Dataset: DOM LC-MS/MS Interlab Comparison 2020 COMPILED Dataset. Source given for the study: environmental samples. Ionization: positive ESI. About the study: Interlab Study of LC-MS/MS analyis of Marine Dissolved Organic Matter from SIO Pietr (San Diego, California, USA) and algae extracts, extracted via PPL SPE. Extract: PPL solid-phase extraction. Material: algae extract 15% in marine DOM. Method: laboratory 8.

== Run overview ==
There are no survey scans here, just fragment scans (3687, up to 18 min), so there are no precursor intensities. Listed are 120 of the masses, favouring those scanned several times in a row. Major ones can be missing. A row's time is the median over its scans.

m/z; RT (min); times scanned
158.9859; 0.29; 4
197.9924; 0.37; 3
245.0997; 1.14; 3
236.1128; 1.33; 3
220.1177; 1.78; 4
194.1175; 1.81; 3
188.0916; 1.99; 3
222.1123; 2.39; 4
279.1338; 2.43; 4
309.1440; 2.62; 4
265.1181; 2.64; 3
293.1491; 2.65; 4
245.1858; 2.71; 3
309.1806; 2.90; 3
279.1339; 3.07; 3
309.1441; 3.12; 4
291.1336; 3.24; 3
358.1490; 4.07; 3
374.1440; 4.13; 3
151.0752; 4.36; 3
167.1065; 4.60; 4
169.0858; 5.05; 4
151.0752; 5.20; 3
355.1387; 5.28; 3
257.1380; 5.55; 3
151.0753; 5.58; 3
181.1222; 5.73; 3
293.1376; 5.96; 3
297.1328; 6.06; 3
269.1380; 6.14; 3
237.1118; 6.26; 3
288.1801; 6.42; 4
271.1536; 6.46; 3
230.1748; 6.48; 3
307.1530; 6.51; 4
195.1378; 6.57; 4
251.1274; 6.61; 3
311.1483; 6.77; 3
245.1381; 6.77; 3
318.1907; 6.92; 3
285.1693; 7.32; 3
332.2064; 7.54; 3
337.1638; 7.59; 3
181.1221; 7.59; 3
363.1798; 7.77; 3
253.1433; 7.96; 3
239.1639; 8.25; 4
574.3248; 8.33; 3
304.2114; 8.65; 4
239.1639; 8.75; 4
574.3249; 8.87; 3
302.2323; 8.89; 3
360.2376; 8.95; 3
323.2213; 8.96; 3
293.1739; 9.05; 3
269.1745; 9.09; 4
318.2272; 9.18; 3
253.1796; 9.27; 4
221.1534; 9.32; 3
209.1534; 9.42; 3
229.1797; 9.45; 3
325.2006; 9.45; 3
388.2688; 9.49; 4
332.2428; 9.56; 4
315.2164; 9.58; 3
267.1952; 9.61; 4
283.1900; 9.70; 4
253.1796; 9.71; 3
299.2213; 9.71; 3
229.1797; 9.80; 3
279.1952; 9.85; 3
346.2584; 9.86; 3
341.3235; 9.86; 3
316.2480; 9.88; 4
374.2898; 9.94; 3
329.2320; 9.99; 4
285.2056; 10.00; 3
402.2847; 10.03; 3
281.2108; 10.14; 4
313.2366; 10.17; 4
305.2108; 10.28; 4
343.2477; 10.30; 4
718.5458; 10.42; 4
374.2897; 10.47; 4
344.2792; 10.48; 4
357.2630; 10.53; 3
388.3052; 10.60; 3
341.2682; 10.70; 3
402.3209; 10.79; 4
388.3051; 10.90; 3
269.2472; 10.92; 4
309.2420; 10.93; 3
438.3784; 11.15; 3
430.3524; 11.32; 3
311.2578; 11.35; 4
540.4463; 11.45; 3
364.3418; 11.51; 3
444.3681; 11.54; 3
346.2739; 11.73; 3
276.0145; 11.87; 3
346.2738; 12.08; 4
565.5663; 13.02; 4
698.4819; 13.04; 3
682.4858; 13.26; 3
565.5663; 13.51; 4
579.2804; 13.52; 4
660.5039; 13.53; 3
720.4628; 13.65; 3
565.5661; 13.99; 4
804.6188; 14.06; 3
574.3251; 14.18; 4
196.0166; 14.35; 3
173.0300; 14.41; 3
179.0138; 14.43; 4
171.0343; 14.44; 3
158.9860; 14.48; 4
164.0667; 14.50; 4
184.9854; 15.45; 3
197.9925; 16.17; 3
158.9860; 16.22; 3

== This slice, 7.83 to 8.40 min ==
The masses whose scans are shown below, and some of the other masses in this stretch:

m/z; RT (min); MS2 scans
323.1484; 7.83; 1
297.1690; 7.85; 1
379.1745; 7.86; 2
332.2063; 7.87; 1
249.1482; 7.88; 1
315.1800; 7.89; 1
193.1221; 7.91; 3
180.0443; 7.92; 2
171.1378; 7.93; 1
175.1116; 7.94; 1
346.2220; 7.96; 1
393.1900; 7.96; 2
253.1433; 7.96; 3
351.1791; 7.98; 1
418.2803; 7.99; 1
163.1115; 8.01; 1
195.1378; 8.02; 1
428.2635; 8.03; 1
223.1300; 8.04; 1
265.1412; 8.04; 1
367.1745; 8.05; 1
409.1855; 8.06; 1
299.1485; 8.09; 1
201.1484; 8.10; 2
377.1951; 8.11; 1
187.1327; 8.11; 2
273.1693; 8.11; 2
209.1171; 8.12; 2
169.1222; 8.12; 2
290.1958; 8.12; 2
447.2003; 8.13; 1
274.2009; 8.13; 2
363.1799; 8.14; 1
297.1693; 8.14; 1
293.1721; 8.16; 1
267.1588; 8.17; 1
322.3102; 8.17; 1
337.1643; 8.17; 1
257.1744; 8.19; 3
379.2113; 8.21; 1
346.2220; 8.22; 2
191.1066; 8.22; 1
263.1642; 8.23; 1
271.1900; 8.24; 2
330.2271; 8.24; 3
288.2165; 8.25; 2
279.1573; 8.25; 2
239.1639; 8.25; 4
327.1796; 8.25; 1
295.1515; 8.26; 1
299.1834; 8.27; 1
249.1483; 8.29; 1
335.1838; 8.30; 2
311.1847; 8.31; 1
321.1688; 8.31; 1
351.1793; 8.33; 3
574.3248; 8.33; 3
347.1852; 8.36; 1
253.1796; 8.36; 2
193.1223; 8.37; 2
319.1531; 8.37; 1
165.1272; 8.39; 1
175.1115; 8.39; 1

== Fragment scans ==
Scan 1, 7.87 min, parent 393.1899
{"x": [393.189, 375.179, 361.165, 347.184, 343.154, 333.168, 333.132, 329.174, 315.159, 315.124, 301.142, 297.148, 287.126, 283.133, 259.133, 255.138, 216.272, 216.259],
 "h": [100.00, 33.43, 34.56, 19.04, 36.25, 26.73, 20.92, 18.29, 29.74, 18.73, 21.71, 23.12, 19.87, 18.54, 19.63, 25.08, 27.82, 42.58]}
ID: C21H29O7+; most likely C21H28O7 as [M+H]+. No structure assigned. Confidence 0.76.
Annotated peaks: 255.138 C17H19O2+ | 259.133 C16H19O3+ | 283.133 C18H19O3+ | 315.124 C18H19O5+ | 315.159 C19H23O4+ | 343.154 C20H23O5+ | 361.165 C20H25O6+ | 393.189 C21H29O7+ precursor

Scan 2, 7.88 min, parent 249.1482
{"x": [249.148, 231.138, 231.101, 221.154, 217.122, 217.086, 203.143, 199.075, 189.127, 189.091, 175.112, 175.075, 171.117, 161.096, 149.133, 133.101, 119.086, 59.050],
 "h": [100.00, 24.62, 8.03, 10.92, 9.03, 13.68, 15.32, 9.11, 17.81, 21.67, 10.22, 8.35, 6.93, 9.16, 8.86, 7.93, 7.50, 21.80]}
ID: C15H21O3+; most likely C15H20O3 as [M+H]+. No structure assigned. Confidence 0.81.
Annotated peaks: 59.050 C3H7O+ | 119.086 C9H11+ | 133.101 C10H13+ | 149.133 C11H17+ | 161.096 C11H13O+ | 171.117 C13H15+ | 175.075 C11H11O2+ | 175.112 C12H15O+ | 189.091 C12H13O2+ | 189.127 C13H17O+ | 203.143 C14H19O+ | 217.122 C14H17O2+ | 221.154 C14H21O2+ | 231.138 C15H19O2+ | 249.148 C15H21O3+ precursor

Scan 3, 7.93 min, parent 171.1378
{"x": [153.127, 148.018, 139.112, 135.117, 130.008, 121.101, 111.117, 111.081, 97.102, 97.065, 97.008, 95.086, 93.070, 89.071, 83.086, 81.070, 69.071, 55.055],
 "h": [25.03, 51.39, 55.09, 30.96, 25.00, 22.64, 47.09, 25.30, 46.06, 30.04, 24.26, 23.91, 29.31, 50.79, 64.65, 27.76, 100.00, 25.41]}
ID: C10H19O2+; most likely C10H18O2 as [M+H]+. No structure assigned. Confidence 0.89.
Annotated peaks: 55.055 C4H7+ | 69.071 C5H9+ | 81.070 C6H9+ | 83.086 C6H11+ | 93.070 C7H9+ | 95.086 C7H11+ | 97.065 C6H9O+ | 97.102 C7H13+ | 111.081 C7H11O+ | 111.117 C8H15+ | 121.101 C9H13+ | 135.117 C10H15+ | 139.112 C9H15O+ | 153.127 C10H17O+

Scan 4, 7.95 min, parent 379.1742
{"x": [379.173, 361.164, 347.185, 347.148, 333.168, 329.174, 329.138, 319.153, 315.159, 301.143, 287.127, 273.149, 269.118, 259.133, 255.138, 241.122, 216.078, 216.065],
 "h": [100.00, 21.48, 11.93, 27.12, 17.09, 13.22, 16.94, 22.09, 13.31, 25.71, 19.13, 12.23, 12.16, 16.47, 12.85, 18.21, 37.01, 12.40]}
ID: Losses from the precursor: H2O to 361.164, C2H4O2 to 319.153, CH2O2 + H2O to 315.159.

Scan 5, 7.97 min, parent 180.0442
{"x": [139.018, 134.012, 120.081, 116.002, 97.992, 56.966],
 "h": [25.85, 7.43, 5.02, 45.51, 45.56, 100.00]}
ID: Probably not a sample metabolite as such: calcium adduct ion, CaC6H10N3O+. Confidence 0.90.

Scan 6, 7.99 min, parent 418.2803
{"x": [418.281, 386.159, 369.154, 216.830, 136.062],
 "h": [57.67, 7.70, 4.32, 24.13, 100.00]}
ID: Ion formula probably C22H36N5O3+. This scan alone may not settle the call. Confidence 0.74.
Ranked candidates for C22H35N5O3 [M+H]+: 10% O=C(O)CCCCCCCCCCCCCCCC(=O)Nc1ncnc2nc[nH]c12 (in silico) | 3% CCCCCCCCCCCC(=O)Nc1ncnc2c1ncn2C1CCC(CO)O1 | 87% none of these
Annotated peaks: 136.062 C5H6N5+ | 418.281 C22H36N5O3+ precursor

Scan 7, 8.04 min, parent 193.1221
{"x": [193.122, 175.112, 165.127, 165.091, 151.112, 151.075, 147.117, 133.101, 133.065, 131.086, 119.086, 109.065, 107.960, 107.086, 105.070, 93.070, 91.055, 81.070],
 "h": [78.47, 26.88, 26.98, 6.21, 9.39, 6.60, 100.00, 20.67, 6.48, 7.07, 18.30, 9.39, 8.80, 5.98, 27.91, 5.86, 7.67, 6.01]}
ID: The ion is C12H17O2+. Possibly formed in the source. Confidence 1.00.
Annotated peaks: 81.070 C6H9+ | 91.055 C7H7+ | 93.070 C7H9+ | 105.070 C8H9+ | 107.086 C8H11+ | 109.065 C7H9O+ | 119.086 C9H11+ | 131.086 C10H11+ | 133.065 C9H9O+ | 133.101 C10H13+ | 147.117 C11H15+ | 151.075 C9H11O2+ | 151.112 C10H15O+ | 165.091 C10H13O2+ | 165.127 C11H17O+ | 175.112 C12H15O+ | 193.122 C12H17O2+ precursor

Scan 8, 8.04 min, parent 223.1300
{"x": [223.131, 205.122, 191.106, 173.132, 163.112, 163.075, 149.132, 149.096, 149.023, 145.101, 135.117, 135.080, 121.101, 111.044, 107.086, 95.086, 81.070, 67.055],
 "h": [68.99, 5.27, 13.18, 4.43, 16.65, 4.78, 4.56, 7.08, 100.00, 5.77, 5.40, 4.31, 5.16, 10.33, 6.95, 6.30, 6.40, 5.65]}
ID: Ion formula probably C11H20NaO3+. This scan alone may not settle the call. Much of the strong signal is not assigned to this ion.

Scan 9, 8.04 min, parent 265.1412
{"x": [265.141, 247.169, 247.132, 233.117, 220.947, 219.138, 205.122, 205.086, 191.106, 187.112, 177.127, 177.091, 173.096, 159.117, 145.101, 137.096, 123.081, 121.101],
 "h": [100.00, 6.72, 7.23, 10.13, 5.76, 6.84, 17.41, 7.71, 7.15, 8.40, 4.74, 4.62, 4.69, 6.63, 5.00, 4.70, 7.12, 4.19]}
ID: Losses from the precursor: H2O to 247.132. Fragments with one fitting formula: 137.096 C9H13O+, 123.081 C8H11O+, 121.101 C9H13+.

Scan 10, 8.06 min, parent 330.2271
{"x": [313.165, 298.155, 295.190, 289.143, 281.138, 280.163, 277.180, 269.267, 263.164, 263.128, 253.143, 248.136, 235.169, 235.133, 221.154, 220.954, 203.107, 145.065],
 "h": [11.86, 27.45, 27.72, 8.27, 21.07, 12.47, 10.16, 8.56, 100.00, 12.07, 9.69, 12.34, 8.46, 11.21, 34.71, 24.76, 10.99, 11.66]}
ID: C17H32NO5+; most likely C17H28O5 as [M+NH4]+. No structure assigned. Confidence 0.94.
Annotated peaks: 145.065 C10H9O+ | 221.154 C14H21O2+ | 235.133 C14H19O3+ | 235.169 C15H23O2+ | 253.143 C14H21O4+ | 263.164 C16H23O3+ | 277.180 C17H25O3+ | 295.190 C17H27O4+

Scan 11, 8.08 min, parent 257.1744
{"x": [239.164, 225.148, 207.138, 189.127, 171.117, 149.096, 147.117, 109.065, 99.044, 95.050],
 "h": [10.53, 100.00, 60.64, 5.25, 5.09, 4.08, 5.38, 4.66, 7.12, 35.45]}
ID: C14H25O4+; most likely C14H24O4 as [M+H]+. No structure assigned. Confidence 0.99.
Annotated peaks: 95.050 C6H7O+ | 99.044 C5H7O2+ | 109.065 C7H9O+ | 147.117 C11H15+ | 171.117 C13H15+ | 189.127 C13H17O+ | 207.138 C13H19O2+ | 225.148 C13H21O3+ | 239.164 C14H23O3+

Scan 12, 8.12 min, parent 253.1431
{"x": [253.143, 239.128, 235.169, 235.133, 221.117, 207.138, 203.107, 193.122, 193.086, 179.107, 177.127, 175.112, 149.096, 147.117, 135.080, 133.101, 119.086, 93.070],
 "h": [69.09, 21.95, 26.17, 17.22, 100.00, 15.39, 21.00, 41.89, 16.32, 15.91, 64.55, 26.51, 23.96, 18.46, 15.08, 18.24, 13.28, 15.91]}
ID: The ion is C14H21O4+. Confidence 1.00.
Annotated peaks: 93.070 C7H9+ | 119.086 C9H11+ | 133.101 C10H13+ | 135.080 C9H11O+ | 147.117 C11H15+ | 149.096 C10H13O+ | 175.112 C12H15O+ | 177.127 C12H17O+ | 179.107 C11H15O2+ | 193.086 C11H13O3+ | 193.122 C12H17O2+ | 203.107 C13H15O2+ | 207.138 C13H19O2+ | 221.117 C13H17O3+ | 235.133 C14H19O3+ | 239.128 C13H19O4+ | 253.143 C14H21O4+ precursor

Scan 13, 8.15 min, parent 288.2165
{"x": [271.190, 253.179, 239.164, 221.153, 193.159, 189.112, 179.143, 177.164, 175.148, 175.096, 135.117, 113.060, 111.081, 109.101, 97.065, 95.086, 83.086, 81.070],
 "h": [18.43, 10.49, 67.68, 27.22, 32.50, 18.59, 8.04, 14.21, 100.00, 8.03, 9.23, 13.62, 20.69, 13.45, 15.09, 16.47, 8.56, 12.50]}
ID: The ion is C15H30NO4+. Confidence 1.00.
Annotated peaks: 81.070 C6H9+ | 83.086 C6H11+ | 95.086 C7H11+ | 97.065 C6H9O+ | 109.101 C8H13+ | 111.081 C7H11O+ | 113.060 C6H9O2+ | 135.117 C10H15+ | 175.096 C8H15O4+ | 175.148 C13H19+ | 177.164 C13H21+ | 179.143 C12H19O+ | 189.112 C9H17O4+ | 193.159 C13H21O+ | 221.153 C14H21O2+ | 239.164 C14H23O3+ | 253.179 C15H25O3+ | 271.190 C15H27O4+

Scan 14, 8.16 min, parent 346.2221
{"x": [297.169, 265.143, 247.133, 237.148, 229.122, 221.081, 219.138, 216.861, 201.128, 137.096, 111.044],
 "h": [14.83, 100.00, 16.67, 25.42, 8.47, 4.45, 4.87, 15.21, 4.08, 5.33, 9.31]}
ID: C17H32NO6+; most likely C17H28O6 as [M+NH4]+. No structure assigned. Confidence 0.95.
Annotated peaks: 111.044 C6H7O2+ | 137.096 C9H13O+ | 201.128 C14H17O+ | 219.138 C14H19O2+ | 229.122 C15H17O2+ | 237.148 C14H21O3+ | 247.133 C15H19O3+ | 265.143 C15H21O4+ | 297.169 C16H25O5+

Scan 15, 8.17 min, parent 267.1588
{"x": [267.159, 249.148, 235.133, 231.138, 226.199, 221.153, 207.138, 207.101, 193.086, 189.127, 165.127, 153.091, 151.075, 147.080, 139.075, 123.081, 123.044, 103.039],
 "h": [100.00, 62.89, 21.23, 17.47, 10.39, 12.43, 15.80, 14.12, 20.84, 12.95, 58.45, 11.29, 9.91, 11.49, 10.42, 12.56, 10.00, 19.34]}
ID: The ion is C15H23O4+. Confidence 1.00.
Annotated peaks: 103.039 C4H7O3+ | 123.044 C7H7O2+ | 123.081 C8H11O+ | 139.075 C8H11O2+ | 147.080 C10H11O+ | 151.075 C9H11O2+ | 153.091 C9H13O2+ | 165.127 C11H17O+ | 189.127 C13H17O+ | 193.086 C11H13O3+ | 207.101 C12H15O3+ | 207.138 C13H19O2+ | 221.153 C14H21O2+ | 231.138 C15H19O2+ | 235.133 C14H19O3+ | 249.148 C15H21O3+ | 267.159 C15H23O4+ precursor

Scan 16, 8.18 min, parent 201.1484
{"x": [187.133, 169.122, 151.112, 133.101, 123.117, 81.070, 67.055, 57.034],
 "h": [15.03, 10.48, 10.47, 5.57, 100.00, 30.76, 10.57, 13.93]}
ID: C11H21O3+; most likely C11H20O3 as [M+H]+. No structure assigned. Confidence 0.95.
Annotated peaks: 57.034 C3H5O+ | 67.055 C5H7+ | 81.070 C6H9+ | 123.117 C9H15+ | 133.101 C10H13+ | 151.112 C10H15O+ | 169.122 C10H17O2+ | 187.133 C10H19O3+

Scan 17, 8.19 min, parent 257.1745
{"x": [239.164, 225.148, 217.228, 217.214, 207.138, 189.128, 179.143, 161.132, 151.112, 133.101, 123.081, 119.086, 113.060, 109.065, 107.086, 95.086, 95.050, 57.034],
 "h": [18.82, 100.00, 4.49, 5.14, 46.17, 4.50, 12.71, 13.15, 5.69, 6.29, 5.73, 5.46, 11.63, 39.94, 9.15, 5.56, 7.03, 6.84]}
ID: The ion is C14H25O4+. Confidence 1.00.
Annotated peaks: 57.034 C3H5O+ | 95.050 C6H7O+ | 95.086 C7H11+ | 107.086 C8H11+ | 109.065 C7H9O+ | 113.060 C6H9O2+ | 119.086 C9H11+ | 123.081 C8H11O+ | 133.101 C10H13+ | 151.112 C10H15O+ | 161.132 C12H17+ | 179.143 C12H19O+ | 189.128 C13H17O+ | 207.138 C13H19O2+ | 225.148 C13H21O3+ | 239.164 C14H23O3+

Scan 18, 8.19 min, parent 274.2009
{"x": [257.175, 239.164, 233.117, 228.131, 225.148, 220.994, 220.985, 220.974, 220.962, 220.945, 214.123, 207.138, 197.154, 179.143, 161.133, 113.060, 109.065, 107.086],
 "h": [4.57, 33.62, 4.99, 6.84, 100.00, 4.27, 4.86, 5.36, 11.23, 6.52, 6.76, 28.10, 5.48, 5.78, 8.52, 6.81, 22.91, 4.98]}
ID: C14H28NO4+; most likely C14H24O4 as [M+NH4]+. No structure assigned. Confidence 0.97.
Annotated peaks: 107.086 C8H11+ | 109.065 C7H9O+ | 113.060 C6H9O2+ | 161.133 C12H17+ | 179.143 C12H19O+ | 197.154 C12H21O2+ | 207.138 C13H19O2+ | 225.148 C13H21O3+ | 239.164 C14H23O3+ | 257.175 C14H25O4+

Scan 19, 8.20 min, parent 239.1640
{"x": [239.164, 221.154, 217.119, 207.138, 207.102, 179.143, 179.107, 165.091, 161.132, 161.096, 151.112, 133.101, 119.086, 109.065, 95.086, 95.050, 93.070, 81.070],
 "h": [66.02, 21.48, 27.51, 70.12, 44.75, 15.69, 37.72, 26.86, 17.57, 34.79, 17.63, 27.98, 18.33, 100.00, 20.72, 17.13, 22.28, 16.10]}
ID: C14H23O3+; most likely C14H22O3 as [M+H]+. No structure assigned. Confidence 0.82.
Annotated peaks: 81.070 C6H9+ | 93.070 C7H9+ | 95.050 C6H7O+ | 95.086 C7H11+ | 109.065 C7H9O+ | 119.086 C9H11+ | 133.101 C10H13+ | 151.112 C10H15O+ | 161.096 C11H13O+ | 161.132 C12H17+ | 165.091 C10H13O2+ | 179.107 C11H15O2+ | 179.143 C12H19O+ | 207.138 C13H19O2+ | 221.154 C14H21O2+ | 239.164 C14H23O3+ precursor

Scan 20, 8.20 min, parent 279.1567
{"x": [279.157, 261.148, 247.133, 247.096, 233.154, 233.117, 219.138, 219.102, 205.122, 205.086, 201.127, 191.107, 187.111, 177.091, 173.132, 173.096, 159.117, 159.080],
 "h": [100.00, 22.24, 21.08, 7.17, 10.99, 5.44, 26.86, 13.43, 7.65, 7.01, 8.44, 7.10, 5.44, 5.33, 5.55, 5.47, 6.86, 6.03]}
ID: C14H24NaO4+; most likely C14H24O4 as [M+Na]+. No structure assigned. This ion alone may not settle the call. Confidence 0.92.
Annotated peaks: 159.080 C11H11O+ | 159.117 C12H15+ | 173.096 C12H13O+ | 173.132 C13H17+ | 177.091 C11H13O2+ | 187.111 C13H15O+ | 191.107 C12H15O2+ | 201.127 C14H17O+ | 205.122 C13H17O2+ | 219.138 C14H19O2+ | 279.157 C14H24NaO4+ precursor

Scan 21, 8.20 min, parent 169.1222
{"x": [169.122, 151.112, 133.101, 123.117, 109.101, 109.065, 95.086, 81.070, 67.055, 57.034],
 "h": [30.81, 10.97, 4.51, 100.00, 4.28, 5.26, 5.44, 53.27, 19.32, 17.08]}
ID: C10H17O2+; most likely C10H16O2 as [M+H]+. No structure assigned. Confidence 0.77.
Ranked candidates for C10H16O2 [M+H]+: 10% Chrysanthemic acid, CC(C)=CC1C(C(=O)O)C1(C)C | 7% CC1COC(=O)C2C(C)CCC12 | 83% none of these
Annotated peaks: 57.034 C3H5O+ | 67.055 C5H7+ | 81.070 C6H9+ | 95.086 C7H11+ | 109.065 C7H9O+ | 109.101 C8H13+ | 123.117 C9H15+ | 133.101 C10H13+ | 151.112 C10H15O+ | 169.122 C10H17O2+ precursor

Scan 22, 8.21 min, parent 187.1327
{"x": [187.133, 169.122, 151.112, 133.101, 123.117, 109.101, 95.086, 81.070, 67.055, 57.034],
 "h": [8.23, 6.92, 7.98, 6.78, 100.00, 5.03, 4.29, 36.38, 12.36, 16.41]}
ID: Level 3: related to the [M+H]+ ion of 3-hydroxy-8-undecenoic acid, CCC=CCCCCC(O)CC(=O)O, with -CH2 (-14.0157 Da). So [M+H]+ of C10H18O3. Most simply one CH2 fewer (demethylated form or lower homolog), position undetermined. The scaffold is a hypothesis.
Annotated peaks: 57.034 C3H5O+ | 67.055 C5H7+ | 81.070 C6H9+ | 95.086 C7H11+ | 109.101 C8H13+ | 123.117 C9H15+ | 133.101 C10H13+ | 151.112 C10H15O+ | 169.122 C10H17O2+ | 187.133 C10H19O3+ precursor

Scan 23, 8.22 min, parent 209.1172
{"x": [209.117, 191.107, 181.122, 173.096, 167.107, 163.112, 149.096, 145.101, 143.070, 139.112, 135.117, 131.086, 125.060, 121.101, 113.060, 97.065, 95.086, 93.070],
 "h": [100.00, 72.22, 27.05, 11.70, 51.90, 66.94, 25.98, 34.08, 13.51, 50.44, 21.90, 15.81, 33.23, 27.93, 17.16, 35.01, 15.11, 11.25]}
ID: The ion is C12H17O3+. Confidence 1.00.
Annotated peaks: 93.070 C7H9+ | 95.086 C7H11+ | 97.065 C6H9O+ | 113.060 C6H9O2+ | 121.101 C9H13+ | 125.060 C7H9O2+ | 131.086 C10H11+ | 135.117 C10H15+ | 139.112 C9H15O+ | 143.070 C7H11O3+ | 145.101 C11H13+ | 149.096 C10H13O+ | 163.112 C11H15O+ | 167.107 C10H15O2+ | 173.096 C12H13O+ | 181.122 C11H17O2+ | 191.107 C12H15O2+ | 209.117 C12H17O3+ precursor

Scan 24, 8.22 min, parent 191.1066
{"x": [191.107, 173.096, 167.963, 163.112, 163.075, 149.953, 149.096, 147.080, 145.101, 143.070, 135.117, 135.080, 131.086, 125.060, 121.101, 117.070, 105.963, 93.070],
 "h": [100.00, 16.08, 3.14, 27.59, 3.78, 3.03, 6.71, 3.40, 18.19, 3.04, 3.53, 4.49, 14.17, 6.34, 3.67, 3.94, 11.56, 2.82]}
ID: The ion is C12H15O2+. Confidence 1.00.
Annotated peaks: 93.070 C7H9+ | 117.070 C9H9+ | 121.101 C9H13+ | 125.060 C7H9O2+ | 131.086 C10H11+ | 135.080 C9H11O+ | 135.117 C10H15+ | 145.101 C11H13+ | 147.080 C10H11O+ | 149.096 C10H13O+ | 163.075 C10H11O2+ | 163.112 C11H15O+ | 173.096 C12H13O+ | 191.107 C12H15O2+ precursor

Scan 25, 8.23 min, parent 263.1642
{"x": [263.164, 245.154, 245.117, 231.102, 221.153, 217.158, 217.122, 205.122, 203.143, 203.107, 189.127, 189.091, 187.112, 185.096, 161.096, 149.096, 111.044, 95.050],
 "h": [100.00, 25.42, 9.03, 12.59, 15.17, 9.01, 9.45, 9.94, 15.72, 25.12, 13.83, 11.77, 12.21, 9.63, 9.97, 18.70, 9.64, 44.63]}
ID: The ion is C16H23O3+. Confidence 1.00.
Annotated peaks: 95.050 C6H7O+ | 111.044 C6H7O2+ | 149.096 C10H13O+ | 161.096 C11H13O+ | 185.096 C13H13O+ | 187.112 C13H15O+ | 189.091 C12H13O2+ | 189.127 C13H17O+ | 203.107 C13H15O2+ | 203.143 C14H19O+ | 205.122 C13H17O2+ | 217.122 C14H17O2+ | 217.158 C15H21O+ | 221.153 C14H21O2+ | 245.154 C16H21O2+ | 263.164 C16H23O3+ precursor

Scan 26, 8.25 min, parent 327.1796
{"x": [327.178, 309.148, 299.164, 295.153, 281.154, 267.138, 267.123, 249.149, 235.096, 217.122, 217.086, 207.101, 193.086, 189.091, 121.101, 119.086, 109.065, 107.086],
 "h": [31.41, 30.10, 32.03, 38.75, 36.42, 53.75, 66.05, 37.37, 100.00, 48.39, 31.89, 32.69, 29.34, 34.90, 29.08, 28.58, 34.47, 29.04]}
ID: Probably not a sample metabolite as such: calcium adduct ion, CaC11H31N2O6+. Confidence 0.56.

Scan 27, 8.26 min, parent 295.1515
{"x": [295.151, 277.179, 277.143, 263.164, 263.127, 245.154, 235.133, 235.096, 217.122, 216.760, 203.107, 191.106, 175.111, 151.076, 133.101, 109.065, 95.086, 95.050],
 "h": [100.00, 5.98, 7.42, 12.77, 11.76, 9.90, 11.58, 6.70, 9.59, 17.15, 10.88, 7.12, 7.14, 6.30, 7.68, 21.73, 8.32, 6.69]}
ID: The ion is C14H24NaO5+. This ion alone may not settle the call. Confidence 0.97.
Annotated peaks: 95.050 C6H7O+ | 95.086 C7H11+ | 109.065 C7H9O+ | 133.101 C10H13+ | 151.076 C9H11O2+ | 175.111 C12H15O+ | 191.106 C12H15O2+ | 203.107 C13H15O2+ | 217.122 C14H17O2+ | 235.133 C14H19O3+ | 295.151 C14H24NaO5+ precursor

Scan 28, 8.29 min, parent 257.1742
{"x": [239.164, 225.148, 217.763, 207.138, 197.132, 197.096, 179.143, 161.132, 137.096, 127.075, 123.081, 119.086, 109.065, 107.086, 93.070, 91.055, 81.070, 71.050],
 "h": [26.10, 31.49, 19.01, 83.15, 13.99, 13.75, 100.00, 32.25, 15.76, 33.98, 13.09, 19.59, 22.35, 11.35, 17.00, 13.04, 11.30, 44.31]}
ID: C14H25O4+; most likely C14H24O4 as [M+H]+. No structure assigned. Confidence 0.93.
Annotated peaks: 71.050 C4H7O+ | 81.070 C6H9+ | 91.055 C7H7+ | 93.070 C7H9+ | 107.086 C8H11+ | 109.065 C7H9O+ | 119.086 C9H11+ | 123.081 C8H11O+ | 127.075 C7H11O2+ | 137.096 C9H13O+ | 161.132 C12H17+ | 179.143 C12H19O+ | 207.138 C13H19O2+ | 225.148 C13H21O3+ | 239.164 C14H23O3+

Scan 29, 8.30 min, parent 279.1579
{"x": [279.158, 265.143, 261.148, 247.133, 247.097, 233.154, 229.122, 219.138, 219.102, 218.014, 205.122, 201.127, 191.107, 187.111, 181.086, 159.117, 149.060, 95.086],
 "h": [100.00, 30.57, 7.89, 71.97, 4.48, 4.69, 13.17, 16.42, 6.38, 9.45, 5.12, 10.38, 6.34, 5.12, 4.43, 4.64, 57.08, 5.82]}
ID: Candidate ion formulas, none certain: C10H24N4O3P+, score 0.68. Top candidate: [M+H]+ of C10H23N4O3P. Under C10H24N4O3P+: fragment formulas: 265.143 C9H22N4O3P+, 95.086 C7H11+. Losses from the precursor: H2O to 261.148, CH4O to 247.133, C2H4O2 to 219.138.

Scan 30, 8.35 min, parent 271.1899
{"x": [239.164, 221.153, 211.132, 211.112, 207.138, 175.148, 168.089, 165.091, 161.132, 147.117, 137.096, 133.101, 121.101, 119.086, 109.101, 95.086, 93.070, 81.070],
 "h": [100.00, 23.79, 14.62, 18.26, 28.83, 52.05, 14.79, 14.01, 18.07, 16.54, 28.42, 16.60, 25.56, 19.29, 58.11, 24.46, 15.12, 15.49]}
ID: C15H27O4+; most likely C15H26O4 as [M+H]+. No structure assigned. Confidence 0.92.
Annotated peaks: 81.070 C6H9+ | 93.070 C7H9+ | 95.086 C7H11+ | 109.101 C8H13+ | 119.086 C9H11+ | 121.101 C9H13+ | 133.101 C10H13+ | 137.096 C9H13O+ | 147.117 C11H15+ | 161.132 C12H17+ | 175.148 C13H19+ | 207.138 C13H19O2+ | 211.132 C12H19O3+ | 221.153 C14H21O2+ | 239.164 C14H23O3+

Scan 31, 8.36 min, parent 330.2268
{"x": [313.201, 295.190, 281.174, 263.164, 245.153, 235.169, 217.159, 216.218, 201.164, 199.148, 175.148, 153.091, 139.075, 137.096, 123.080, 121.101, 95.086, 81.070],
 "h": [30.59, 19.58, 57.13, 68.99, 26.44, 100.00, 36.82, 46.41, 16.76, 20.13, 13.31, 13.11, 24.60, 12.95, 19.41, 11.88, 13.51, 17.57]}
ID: The ion is C17H32NO5+. Confidence 1.00.
Annotated peaks: 81.070 C6H9+ | 95.086 C7H11+ | 121.101 C9H13+ | 123.080 C8H11O+ | 137.096 C9H13O+ | 139.075 C8H11O2+ | 153.091 C9H13O2+ | 175.148 C13H19+ | 199.148 C15H19+ | 201.164 C15H21+ | 217.159 C15H21O+ | 235.169 C15H23O2+ | 245.153 C16H21O2+ | 263.164 C16H23O3+ | 281.174 C16H25O4+ | 295.190 C17H27O4+ | 313.201 C17H29O5+

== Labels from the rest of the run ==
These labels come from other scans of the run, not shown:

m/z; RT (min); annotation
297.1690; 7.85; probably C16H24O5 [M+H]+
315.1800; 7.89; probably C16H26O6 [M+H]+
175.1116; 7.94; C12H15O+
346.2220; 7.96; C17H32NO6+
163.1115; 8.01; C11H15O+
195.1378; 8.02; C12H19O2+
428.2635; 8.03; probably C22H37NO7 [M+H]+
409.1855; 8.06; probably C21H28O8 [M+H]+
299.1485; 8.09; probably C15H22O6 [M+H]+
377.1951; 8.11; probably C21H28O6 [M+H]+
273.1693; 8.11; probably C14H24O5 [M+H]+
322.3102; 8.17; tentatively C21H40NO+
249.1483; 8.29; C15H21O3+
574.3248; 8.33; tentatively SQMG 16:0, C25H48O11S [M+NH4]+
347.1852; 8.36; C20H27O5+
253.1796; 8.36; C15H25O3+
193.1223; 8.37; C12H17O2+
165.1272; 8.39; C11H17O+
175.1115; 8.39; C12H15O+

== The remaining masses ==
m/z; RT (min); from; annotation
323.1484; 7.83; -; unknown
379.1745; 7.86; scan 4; unknown
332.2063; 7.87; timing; probably [M+NH4]+ of the molecule that gives 315.1800 (C16H26O6)
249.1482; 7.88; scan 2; probably C15H20O3 [M+H]+
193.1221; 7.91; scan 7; C12H17O2+
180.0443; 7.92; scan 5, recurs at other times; probably a calcium adduct ion (perhaps background, or a peak's tail)
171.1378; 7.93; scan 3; probably C10H18O2 [M+H]+
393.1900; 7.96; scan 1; probably C21H28O7 [M+H]+
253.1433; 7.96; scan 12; C14H21O4+
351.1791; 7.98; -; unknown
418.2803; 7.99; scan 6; tentatively C22H36N5O3+
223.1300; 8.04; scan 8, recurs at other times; tentatively C11H20NaO3+ (the spectrum may be mixed) (perhaps background, or a peak's tail)
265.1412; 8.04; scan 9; unknown
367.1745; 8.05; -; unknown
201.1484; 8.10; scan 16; probably C11H20O3 [M+H]+
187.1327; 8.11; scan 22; probably C10H18O3 [M+H]+
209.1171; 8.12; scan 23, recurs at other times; C12H17O3+ (perhaps background, or a peak's tail)
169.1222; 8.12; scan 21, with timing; probably [M+H-H2O]+ of the molecule that gives 187.1327 (C10H18O3)
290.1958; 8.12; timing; probably [M+NH4]+ of the molecule that gives 273.1693 (C14H24O5)
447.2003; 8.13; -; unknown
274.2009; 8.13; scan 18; probably C14H24O4 [M+NH4]+
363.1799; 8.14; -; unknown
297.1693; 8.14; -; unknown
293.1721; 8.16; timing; probably [M+Na]+ of the molecule that gives 271.1900 (C15H26O4)
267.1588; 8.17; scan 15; C15H23O4+
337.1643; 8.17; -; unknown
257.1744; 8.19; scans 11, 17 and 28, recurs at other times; probably C14H24O4 [M+H]+ (perhaps background, or a peak's tail)
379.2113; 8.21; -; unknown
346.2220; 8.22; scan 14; probably C17H28O6 [M+NH4]+
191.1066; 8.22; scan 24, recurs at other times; C12H15O2+ (perhaps background, or a peak's tail)
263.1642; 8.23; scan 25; C16H23O3+
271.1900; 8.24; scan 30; probably C15H26O4 [M+H]+
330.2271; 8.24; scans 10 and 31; probably C17H28O5 [M+NH4]+
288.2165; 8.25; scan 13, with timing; probably [M+NH4]+ of the molecule that gives 271.1900 (C15H26O4)
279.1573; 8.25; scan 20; probably C14H24O4 [M+Na]+
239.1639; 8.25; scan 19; probably C14H22O3 [M+H]+
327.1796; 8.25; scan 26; probably a calcium adduct ion
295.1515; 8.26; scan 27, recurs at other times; probably C14H24NaO5+ (perhaps background, or a peak's tail)
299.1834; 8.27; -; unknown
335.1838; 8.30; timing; probably [M+Na]+ of the molecule that gives 330.2271 (C17H28O5)
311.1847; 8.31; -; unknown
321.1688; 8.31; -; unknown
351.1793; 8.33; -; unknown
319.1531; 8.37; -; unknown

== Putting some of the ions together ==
- At 7.89 min, 2 masses probably come from one molecule, C16H26O6: 315.1800 [M+H]+ and 332.2063 [M+NH4]+.
- At 8.11 min, 2 masses probably come from one molecule, C10H18O3: 187.1327 [M+H]+ and 169.1222 [M+H-H2O]+.
- At 8.11 min, 2 masses probably come from one molecule, C14H24O5: 273.1693 [M+H]+ and 290.1958 [M+NH4]+.
- At 8.24 min, 3 masses probably come from one molecule, C15H26O4: 271.1900 [M+H]+, 293.1721 [M+Na]+ and 288.2165 [M+NH4]+.
- At 8.24 min, 2 masses probably come from one molecule, C17H28O5: 330.2271 [M+NH4]+ and 335.1838 [M+Na]+.